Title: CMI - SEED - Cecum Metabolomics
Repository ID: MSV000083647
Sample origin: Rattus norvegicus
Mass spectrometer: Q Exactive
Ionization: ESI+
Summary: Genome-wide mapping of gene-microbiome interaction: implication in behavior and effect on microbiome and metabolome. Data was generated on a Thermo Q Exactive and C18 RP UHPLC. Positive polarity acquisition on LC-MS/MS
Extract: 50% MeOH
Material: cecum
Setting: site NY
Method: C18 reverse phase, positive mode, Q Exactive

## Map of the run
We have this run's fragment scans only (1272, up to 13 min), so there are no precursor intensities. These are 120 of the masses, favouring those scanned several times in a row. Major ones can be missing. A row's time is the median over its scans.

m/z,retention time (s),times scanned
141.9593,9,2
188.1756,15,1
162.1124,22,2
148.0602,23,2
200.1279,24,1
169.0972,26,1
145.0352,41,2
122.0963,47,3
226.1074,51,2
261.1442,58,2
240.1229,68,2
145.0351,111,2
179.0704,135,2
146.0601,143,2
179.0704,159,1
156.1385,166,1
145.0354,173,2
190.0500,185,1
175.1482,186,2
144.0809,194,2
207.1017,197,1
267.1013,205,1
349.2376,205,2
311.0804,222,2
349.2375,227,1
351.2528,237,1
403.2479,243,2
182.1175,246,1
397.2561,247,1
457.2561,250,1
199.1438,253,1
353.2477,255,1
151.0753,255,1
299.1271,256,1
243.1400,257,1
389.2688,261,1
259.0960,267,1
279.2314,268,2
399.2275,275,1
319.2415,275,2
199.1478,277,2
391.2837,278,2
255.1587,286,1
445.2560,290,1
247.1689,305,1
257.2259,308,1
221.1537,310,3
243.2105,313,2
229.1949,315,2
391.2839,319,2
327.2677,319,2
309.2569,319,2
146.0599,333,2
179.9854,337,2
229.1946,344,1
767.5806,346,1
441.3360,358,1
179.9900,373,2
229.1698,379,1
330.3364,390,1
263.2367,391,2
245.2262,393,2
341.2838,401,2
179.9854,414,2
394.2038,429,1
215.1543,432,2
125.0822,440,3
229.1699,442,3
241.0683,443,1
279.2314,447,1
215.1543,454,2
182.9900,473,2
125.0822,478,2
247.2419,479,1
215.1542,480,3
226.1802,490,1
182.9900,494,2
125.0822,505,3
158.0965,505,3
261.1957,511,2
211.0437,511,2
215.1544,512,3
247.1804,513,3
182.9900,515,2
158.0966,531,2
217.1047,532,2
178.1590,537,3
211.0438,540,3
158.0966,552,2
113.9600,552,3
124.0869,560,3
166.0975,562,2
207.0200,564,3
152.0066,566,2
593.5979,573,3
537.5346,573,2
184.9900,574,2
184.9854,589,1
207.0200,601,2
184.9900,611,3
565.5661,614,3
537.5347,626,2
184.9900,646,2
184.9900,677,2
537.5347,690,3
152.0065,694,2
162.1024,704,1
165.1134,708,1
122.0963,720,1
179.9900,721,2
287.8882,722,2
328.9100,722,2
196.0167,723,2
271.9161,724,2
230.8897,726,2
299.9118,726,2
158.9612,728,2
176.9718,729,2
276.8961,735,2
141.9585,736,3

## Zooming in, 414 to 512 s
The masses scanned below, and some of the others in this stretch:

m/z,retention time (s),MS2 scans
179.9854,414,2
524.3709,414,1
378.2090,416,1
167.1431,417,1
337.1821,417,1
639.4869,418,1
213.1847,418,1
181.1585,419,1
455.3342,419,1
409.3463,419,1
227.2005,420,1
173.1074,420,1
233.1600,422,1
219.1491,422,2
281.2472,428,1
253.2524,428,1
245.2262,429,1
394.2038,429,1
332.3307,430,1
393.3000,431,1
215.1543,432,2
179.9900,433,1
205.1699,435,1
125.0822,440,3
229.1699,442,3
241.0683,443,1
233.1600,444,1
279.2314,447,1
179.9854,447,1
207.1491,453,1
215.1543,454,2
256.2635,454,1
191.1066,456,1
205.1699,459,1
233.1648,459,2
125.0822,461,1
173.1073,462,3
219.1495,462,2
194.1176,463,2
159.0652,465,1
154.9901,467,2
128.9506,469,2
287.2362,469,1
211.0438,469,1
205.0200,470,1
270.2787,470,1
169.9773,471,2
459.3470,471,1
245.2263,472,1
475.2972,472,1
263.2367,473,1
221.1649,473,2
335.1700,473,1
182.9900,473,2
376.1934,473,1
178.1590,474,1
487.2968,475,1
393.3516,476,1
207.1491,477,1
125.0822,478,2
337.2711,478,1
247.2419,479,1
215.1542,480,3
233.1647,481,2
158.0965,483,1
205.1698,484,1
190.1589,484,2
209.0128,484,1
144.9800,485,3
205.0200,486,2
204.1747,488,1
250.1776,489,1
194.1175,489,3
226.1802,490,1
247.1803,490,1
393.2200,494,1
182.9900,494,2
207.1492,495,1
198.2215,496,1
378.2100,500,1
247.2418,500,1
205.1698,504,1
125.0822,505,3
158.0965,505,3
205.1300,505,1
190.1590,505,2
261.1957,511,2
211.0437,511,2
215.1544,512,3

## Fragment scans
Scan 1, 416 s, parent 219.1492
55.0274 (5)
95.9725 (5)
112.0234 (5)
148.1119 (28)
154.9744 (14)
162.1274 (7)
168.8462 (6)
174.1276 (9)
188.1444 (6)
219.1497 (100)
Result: Best ion formula, uncertain: C13H19N2O+. (p = 0.89).
Annotated peaks: 148.1119 = C10H14N+; 162.1274 = C11H16N+; 174.1276 = C12H16N+; 219.1497 = C13H19N2O+ precursor

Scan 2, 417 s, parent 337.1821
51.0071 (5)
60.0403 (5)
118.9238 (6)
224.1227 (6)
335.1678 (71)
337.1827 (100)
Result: Candidate ion formulas, none certain: C19H29O3S+ 0.32.

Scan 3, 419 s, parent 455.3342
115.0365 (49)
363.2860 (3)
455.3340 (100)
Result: Composition C24H48NaO6+; not identified further. (p = 0.97). Class: Fatty Acyls.
Annotated peaks: 115.0365 = C3H8NaO3+; 363.2860 = C21H40NaO3+; 455.3340 = C24H48NaO6+ precursor

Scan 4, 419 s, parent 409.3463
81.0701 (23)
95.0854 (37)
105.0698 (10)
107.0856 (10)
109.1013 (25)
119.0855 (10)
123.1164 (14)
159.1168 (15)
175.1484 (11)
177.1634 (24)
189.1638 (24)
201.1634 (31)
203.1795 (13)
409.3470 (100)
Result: Composition C29H45O+; not identified further. (p = 1.00).
Annotated peaks: 81.0701 = C6H9+; 95.0854 = C7H11+; 105.0698 = C8H9+; 107.0856 = C8H11+; 109.1013 = C8H13+; 119.0855 = C9H11+; 123.1164 = C9H15+; 159.1168 = C12H15+; 175.1484 = C13H19+; 177.1634 = C13H21+; 189.1638 = C14H21+; 201.1634 = C15H21+; 203.1795 = C15H23+; 409.3470 = C29H45O+ precursor

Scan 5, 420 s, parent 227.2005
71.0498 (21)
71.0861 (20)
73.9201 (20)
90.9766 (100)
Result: Composition C14H27O2+; not identified further. A better scan would help confirm this.

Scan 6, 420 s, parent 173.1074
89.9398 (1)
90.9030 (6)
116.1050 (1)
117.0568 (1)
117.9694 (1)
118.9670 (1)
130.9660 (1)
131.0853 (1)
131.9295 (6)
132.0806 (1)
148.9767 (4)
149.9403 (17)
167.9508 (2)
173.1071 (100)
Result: Likely inorganic or metal-containing ion. (p = 0.80)

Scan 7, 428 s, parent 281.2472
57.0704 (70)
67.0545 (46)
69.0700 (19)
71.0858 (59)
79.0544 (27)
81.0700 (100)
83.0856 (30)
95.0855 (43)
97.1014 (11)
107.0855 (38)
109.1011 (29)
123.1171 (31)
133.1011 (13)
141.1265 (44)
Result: Composition C18H33O2+; not identified further. (p = 1.00). Class: Fatty Acyls.
Annotated peaks: 57.0704 = C4H9+; 67.0545 = C5H7+; 69.0700 = C5H9+; 71.0858 = C5H11+; 79.0544 = C6H7+; 81.0700 = C6H9+; 83.0856 = C6H11+; 95.0855 = C7H11+; 97.1014 = C7H13+; 107.0855 = C8H11+; 109.1011 = C8H13+; 123.1171 = C9H15+; 133.1011 = C10H13+; 141.1265 = C9H17O+

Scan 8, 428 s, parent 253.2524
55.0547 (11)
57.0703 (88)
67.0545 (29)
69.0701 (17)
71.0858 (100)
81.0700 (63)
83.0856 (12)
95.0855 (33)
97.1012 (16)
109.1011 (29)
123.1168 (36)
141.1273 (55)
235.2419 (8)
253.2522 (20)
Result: Composition C17H33O+; not identified further. (p = 1.00). Class: Fatty Acyls.
Annotated peaks: 55.0547 = C4H7+; 57.0703 = C4H9+; 67.0545 = C5H7+; 69.0701 = C5H9+; 71.0858 = C5H11+; 81.0700 = C6H9+; 83.0856 = C6H11+; 95.0855 = C7H11+; 97.1012 = C7H13+; 109.1011 = C8H13+; 123.1168 = C9H15+; 141.1273 = C9H17O+; 235.2419 = C17H31+; 253.2522 = C17H33O+ precursor

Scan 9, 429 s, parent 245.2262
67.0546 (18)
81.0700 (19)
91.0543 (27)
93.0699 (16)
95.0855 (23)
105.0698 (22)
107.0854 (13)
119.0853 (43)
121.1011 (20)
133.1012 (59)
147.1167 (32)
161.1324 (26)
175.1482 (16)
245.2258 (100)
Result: Composition C18H29+; not identified further. (p = 1.00).
Annotated peaks: 67.0546 = C5H7+; 81.0700 = C6H9+; 91.0543 = C7H7+; 93.0699 = C7H9+; 95.0855 = C7H11+; 105.0698 = C8H9+; 107.0854 = C8H11+; 119.0853 = C9H11+; 121.1011 = C9H13+; 133.1012 = C10H13+; 147.1167 = C11H15+; 161.1324 = C12H17+; 175.1482 = C13H19+; 245.2258 = C18H29+ precursor

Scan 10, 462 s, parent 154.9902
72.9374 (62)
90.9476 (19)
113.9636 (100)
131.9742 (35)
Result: Likely inorganic or metal-containing ion. (p = 0.80)

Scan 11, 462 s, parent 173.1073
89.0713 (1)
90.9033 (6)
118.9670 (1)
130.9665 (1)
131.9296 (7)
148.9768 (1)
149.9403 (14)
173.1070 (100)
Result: Likely inorganic or metal-containing ion. (p = 0.80)

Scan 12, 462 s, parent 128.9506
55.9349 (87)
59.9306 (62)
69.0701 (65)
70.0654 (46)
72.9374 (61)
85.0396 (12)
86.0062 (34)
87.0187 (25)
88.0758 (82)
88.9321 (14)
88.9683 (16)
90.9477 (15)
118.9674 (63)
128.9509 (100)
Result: Probably not a sample metabolite as such: iron adduct ion, FeC2H3NO2+. A better scan would help confirm this. (p = 0.95)

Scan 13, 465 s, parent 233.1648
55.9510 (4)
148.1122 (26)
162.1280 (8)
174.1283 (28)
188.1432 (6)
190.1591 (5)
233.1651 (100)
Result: Ion C14H21N2O+, likely [M+H]+ of C14H20N2O; structure open. (p = 0.80).
Annotated peaks: 148.1122 = C10H14N+; 162.1280 = C11H16N+; 174.1283 = C12H16N+; 188.1432 = C13H18N+; 190.1591 = C13H20N+; 233.1651 = C14H21N2O+ precursor

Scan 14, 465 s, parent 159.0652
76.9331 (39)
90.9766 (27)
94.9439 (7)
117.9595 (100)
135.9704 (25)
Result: Likely inorganic or metal-containing ion. (p = 0.80)

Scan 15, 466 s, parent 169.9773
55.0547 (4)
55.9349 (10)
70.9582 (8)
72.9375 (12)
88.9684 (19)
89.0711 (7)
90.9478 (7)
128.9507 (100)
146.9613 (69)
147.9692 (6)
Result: Likely inorganic or metal-containing ion. (p = 0.80)

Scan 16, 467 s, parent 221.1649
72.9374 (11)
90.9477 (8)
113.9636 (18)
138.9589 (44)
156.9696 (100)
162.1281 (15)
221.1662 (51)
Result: Likely inorganic or metal-containing ion. (p = 0.80)

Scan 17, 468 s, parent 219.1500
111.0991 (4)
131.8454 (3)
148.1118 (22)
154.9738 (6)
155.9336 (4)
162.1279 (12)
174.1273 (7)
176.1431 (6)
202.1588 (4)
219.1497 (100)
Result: Ion C13H19N2O+, likely [M+H]+ of C13H18N2O; structure open. (p = 0.82).
Annotated peaks: 148.1118 = C10H14N+; 162.1279 = C11H16N+; 174.1273 = C12H16N+; 176.1431 = C12H18N+; 219.1497 = C13H19N2O+ precursor

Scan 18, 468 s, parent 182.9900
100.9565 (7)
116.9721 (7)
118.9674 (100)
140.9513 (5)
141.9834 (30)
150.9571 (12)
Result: Likely inorganic or metal-containing ion. (p = 0.80)

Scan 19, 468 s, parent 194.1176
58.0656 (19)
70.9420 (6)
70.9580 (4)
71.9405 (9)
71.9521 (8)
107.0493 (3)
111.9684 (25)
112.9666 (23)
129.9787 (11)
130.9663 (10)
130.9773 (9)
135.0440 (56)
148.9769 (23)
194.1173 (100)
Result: Ion C11H16NO2+, likely [M]+ of C11H16NO2; structure open.

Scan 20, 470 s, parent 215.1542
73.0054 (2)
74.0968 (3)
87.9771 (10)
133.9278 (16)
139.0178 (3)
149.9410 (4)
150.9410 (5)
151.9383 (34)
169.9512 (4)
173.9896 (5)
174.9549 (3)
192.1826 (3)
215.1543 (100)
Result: Likely inorganic or metal-containing ion. (p = 0.80)

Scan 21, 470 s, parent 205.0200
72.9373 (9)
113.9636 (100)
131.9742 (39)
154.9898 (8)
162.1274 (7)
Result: Likely inorganic or metal-containing ion. (p = 0.80)

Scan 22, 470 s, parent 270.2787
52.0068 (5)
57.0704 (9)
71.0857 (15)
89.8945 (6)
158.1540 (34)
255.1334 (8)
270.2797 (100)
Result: Ion C17H36NO+, likely [M+H]+ of C17H35NO; structure open. (p = 0.95).
Annotated peaks: 57.0704 = C4H9+; 71.0857 = C5H11+; 158.1540 = C9H20NO+; 270.2797 = C17H36NO+ precursor
Chance of each structure for C17H35NO [M+H]+: N,N-bis(2-ethylhexyl)formamide, CCCCC(CC)CN(C=O)CC(CC)CCCC 28%; N,N-dioctylformamide, CCCCCCCCN(C=O)CCCCCCCC 6%; N-octylnonanamide, CCCCCCCCNC(=O)CCCCCCCC 4%; none of these 62%

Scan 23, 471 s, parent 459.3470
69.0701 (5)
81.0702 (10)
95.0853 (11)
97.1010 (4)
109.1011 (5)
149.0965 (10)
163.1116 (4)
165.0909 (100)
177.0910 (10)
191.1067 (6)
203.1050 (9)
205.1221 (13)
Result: Composition C29H47O4+; not identified further. (p = 1.00). Class: Prenol lipids.
Annotated peaks: 69.0701 = C5H9+; 81.0702 = C6H9+; 95.0853 = C7H11+; 97.1010 = C7H13+; 109.1011 = C8H13+; 149.0965 = C10H13O+; 163.1116 = C11H15O+; 165.0909 = C10H13O2+; 177.0910 = C11H13O2+; 191.1067 = C12H15O2+; 205.1221 = C13H17O2+

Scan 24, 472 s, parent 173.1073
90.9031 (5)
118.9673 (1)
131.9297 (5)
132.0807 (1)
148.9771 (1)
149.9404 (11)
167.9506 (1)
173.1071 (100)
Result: Likely inorganic or metal-containing ion. (p = 0.80)

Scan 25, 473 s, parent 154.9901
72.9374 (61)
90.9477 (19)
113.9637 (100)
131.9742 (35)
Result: Likely inorganic or metal-containing ion. (p = 0.80)

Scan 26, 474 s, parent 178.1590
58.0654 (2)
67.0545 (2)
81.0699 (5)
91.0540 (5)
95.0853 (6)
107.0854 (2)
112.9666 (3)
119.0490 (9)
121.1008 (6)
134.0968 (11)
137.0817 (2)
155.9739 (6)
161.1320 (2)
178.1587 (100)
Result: Composition C12H20N+; not identified further. (p = 0.99).
Annotated peaks: 58.0654 = C3H8N+; 67.0545 = C5H7+; 81.0699 = C6H9+; 91.0540 = C7H7+; 95.0853 = C7H11+; 107.0854 = C8H11+; 121.1008 = C9H13+; 134.0968 = C9H12N+; 161.1320 = C12H17+; 178.1587 = C12H20N+ precursor

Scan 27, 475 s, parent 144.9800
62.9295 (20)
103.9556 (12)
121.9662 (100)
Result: Likely inorganic or metal-containing ion. A better scan would help confirm this. (p = 0.78)

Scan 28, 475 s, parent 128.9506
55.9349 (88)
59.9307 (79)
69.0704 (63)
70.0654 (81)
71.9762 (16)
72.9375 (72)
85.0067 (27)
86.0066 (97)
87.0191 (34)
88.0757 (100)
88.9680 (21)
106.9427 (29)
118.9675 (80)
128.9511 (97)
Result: Probably not a sample metabolite as such: iron adduct ion, FeC2H3NO2+. A better scan would help confirm this. (p = 0.95)

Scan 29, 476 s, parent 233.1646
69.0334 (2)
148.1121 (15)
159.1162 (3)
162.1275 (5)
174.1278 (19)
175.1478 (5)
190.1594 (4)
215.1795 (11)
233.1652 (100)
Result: Composition C14H21N2O+; not identified further. (p = 0.99).
Annotated peaks: 69.0334 = C4H5O+; 148.1121 = C10H14N+; 159.1162 = C12H15+; 162.1275 = C11H16N+; 174.1278 = C12H16N+; 175.1478 = C13H19+; 190.1594 = C13H20N+; 233.1652 = C14H21N2O+ precursor

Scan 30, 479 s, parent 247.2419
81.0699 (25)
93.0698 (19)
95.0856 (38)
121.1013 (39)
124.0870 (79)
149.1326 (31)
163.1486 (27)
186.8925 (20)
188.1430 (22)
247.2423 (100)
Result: Composition C18H31+; not identified further. A better scan would help confirm this. (p = 0.91).
Annotated peaks: 81.0699 = C6H9+; 93.0698 = C7H9+; 95.0856 = C7H11+; 121.1013 = C9H13+; 149.1326 = C11H17+; 163.1486 = C12H19+; 247.2423 = C18H31+ precursor
Chance of each structure: octadeca-7,9,12-trien-6-ol, CCCCCC=CCC=CC=CC(O)CCCCC as [M+H-H2O]+ 13%; octadeca-9,12,15-trien-8-ol, CCC=CCC=CCC=CC(O)CCCCCCC as [M+H-H2O]+ 6%; octadeca-3,6,9,12-tetraene, CCC=CCC=CCC=CCC=CCCCCC as [M+H]+ 5%; none of these 76%

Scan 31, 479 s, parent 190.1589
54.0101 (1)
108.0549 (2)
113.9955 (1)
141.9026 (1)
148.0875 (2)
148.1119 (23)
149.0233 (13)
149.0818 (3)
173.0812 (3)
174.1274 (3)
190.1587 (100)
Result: Composition C13H20N+; not identified further. (p = 1.00).
Annotated peaks: 148.1119 = C10H14N+; 174.1274 = C12H16N+; 190.1587 = C13H20N+ precursor
Chance of each structure for C13H19N [M+H]+: 3,3-dimethyl-6-propan-2-yl-1,2-dihydroindole, CC(C)c1ccc2c(c1)NCC2(C)C 4%; 2-methyl-8-propan-2-yl-1,2,3,4-tetrahydroquinoline, CC1CCc2cccc(C(C)C)c2N1 4%; 3,3-dimethyl-7-propan-2-yl-1,2-dihydroindole, CC(C)c1cccc2c1NCC2(C)C 4%; none of these 88%

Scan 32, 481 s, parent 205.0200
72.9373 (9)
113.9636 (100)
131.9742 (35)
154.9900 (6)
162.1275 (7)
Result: Likely inorganic or metal-containing ion. (p = 0.80)

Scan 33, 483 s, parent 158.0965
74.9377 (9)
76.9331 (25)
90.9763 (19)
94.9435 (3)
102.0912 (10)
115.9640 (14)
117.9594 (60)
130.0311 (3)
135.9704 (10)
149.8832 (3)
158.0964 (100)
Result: Likely inorganic or metal-containing ion. (p = 0.80)

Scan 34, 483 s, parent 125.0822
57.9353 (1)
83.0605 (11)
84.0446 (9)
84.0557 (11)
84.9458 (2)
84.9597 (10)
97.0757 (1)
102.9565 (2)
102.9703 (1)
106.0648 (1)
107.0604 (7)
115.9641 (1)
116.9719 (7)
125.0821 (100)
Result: Best ion formula, uncertain: C5H9N4+.

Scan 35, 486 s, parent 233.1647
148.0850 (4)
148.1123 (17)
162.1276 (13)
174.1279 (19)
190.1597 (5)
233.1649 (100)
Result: Ion C14H21N2O+, likely [M+H]+ of C14H20N2O; structure open. (p = 0.72).
Annotated peaks: 148.1123 = C10H14N+; 162.1276 = C11H16N+; 174.1279 = C12H16N+; 190.1597 = C13H20N+; 233.1649 = C14H21N2O+ precursor

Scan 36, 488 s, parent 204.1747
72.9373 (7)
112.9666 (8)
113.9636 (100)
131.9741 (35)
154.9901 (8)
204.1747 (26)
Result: Best ion formula, uncertain: C14H22N+. This ion alone may not settle the call. Much of the strong signal is not assigned to this ion.

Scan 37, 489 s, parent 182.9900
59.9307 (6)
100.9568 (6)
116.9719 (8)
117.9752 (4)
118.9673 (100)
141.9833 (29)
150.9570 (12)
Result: Likely inorganic or metal-containing ion. (p = 0.80)

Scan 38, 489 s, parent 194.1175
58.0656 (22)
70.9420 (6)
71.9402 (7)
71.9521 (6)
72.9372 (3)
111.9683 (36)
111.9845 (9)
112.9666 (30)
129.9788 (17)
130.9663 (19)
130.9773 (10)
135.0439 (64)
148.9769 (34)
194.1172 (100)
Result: Ion C11H16NO2+, likely [M]+ of C11H16NO2; structure open.

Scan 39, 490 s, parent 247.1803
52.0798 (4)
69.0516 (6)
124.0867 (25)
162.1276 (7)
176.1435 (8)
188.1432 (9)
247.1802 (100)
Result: Best ion formula, uncertain: C15H23N2O+.

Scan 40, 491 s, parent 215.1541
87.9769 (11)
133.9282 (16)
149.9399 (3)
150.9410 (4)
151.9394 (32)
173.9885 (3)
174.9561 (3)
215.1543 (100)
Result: Likely inorganic or metal-containing ion. (p = 0.80)

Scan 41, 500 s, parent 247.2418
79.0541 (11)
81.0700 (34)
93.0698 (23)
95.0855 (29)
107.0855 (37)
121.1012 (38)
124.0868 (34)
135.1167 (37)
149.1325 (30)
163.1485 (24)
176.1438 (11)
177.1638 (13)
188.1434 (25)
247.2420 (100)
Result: Composition C18H31+; not identified further. (p = 1.00).
Annotated peaks: 79.0541 = C6H7+; 81.0700 = C6H9+; 93.0698 = C7H9+; 95.0855 = C7H11+; 107.0855 = C8H11+; 121.1012 = C9H13+; 135.1167 = C10H15+; 149.1325 = C11H17+; 163.1485 = C12H19+; 177.1638 = C13H21+; 247.2420 = C18H31+ precursor

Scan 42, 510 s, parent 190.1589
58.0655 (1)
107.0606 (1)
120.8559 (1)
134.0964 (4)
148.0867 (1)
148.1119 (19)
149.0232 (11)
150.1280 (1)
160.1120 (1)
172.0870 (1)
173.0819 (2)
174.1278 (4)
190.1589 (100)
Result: Composition C13H20N+; not identified further. (p = 1.00).
Annotated peaks: 58.0655 = C3H8N+; 134.0964 = C9H12N+; 148.1119 = C10H14N+; 150.1280 = C10H16N+; 160.1120 = C11H14N+; 174.1278 = C12H16N+; 190.1589 = C13H20N+ precursor

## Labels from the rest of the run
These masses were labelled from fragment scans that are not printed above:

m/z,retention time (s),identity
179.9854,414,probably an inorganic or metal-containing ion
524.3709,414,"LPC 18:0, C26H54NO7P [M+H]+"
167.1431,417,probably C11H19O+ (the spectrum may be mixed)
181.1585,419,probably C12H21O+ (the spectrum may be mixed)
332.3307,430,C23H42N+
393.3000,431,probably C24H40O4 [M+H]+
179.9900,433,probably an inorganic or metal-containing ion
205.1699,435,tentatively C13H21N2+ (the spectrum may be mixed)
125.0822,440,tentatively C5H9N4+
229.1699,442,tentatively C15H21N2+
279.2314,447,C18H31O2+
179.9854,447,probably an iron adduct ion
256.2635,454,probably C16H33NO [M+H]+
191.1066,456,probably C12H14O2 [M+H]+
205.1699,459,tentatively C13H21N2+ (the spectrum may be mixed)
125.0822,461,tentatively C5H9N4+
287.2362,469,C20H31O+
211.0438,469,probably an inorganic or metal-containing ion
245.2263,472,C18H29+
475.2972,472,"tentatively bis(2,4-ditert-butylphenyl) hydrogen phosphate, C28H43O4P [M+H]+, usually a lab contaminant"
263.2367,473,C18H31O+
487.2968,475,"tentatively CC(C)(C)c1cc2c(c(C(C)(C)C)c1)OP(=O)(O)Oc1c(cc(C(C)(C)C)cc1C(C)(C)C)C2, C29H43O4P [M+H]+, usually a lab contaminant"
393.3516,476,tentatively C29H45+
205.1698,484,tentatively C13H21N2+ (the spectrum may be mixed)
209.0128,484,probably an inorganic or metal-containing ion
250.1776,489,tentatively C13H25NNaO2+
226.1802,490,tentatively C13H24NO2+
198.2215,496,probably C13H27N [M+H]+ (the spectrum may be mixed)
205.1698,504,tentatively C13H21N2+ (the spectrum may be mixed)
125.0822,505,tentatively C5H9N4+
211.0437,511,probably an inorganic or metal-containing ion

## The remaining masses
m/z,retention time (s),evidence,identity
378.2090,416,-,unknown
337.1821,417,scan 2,unknown
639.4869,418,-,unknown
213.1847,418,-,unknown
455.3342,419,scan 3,C24H48NaO6+
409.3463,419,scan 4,C29H45O+
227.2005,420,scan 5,probably C14H27O2+
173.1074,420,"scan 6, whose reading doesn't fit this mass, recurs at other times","unknown (perhaps background, or a peak's tail)"
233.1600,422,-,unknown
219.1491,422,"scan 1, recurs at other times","tentatively C13H19N2O+ (perhaps background, or a peak's tail)"
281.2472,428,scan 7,C18H33O2+
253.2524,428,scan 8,C17H33O+
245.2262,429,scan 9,C18H29+
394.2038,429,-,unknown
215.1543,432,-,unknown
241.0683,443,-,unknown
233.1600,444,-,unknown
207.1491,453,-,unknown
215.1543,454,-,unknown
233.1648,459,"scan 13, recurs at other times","probably C14H20N2O [M+H]+ (perhaps background, or a peak's tail)"
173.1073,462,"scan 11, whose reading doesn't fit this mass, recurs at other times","unknown (perhaps background, or a peak's tail)"
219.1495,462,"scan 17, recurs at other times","probably C13H18N2O [M+H]+ (perhaps background, or a peak's tail)"
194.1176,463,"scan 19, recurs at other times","probably C11H16NO2 [M]+ (perhaps background, or a peak's tail)"
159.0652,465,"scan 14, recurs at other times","probably an inorganic or metal-containing ion (perhaps background, or a peak's tail)"
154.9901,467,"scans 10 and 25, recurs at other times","probably an inorganic or metal-containing ion (perhaps background, or a peak's tail)"
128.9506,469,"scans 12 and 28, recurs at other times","probably an iron adduct ion (perhaps background, or a peak's tail)"
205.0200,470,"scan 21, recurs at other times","probably an inorganic or metal-containing ion (perhaps background, or a peak's tail)"
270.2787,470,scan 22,probably C17H35NO [M+H]+
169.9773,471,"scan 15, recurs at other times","probably an inorganic or metal-containing ion (perhaps background, or a peak's tail)"
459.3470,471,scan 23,C29H47O4+
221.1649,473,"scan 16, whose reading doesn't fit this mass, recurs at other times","unknown (perhaps background, or a peak's tail)"
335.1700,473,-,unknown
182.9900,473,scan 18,probably an inorganic or metal-containing ion
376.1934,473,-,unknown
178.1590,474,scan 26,C12H20N+
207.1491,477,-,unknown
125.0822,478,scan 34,tentatively C5H9N4+
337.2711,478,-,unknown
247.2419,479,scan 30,probably C18H31+
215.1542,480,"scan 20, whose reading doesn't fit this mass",unknown
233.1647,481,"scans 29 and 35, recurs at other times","probably C14H20N2O [M+H]+ (perhaps background, or a peak's tail)"
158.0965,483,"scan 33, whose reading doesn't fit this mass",unknown
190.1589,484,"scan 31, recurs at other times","C13H20N+ (perhaps background, or a peak's tail)"
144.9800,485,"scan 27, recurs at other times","probably an inorganic or metal-containing ion (perhaps background, or a peak's tail)"
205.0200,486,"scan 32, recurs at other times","probably an inorganic or metal-containing ion (perhaps background, or a peak's tail)"
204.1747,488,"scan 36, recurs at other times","tentatively C14H22N+ (the spectrum may be mixed) (perhaps background, or a peak's tail)"
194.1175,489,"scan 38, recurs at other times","probably C11H16NO2 [M]+ (perhaps background, or a peak's tail)"
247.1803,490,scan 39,tentatively C15H23N2O+
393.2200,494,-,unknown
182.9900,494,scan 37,probably an inorganic or metal-containing ion
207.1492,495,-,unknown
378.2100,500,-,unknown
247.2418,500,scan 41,C18H31+
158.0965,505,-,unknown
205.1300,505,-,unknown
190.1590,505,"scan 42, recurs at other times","C13H20N+ (perhaps background, or a peak's tail)"
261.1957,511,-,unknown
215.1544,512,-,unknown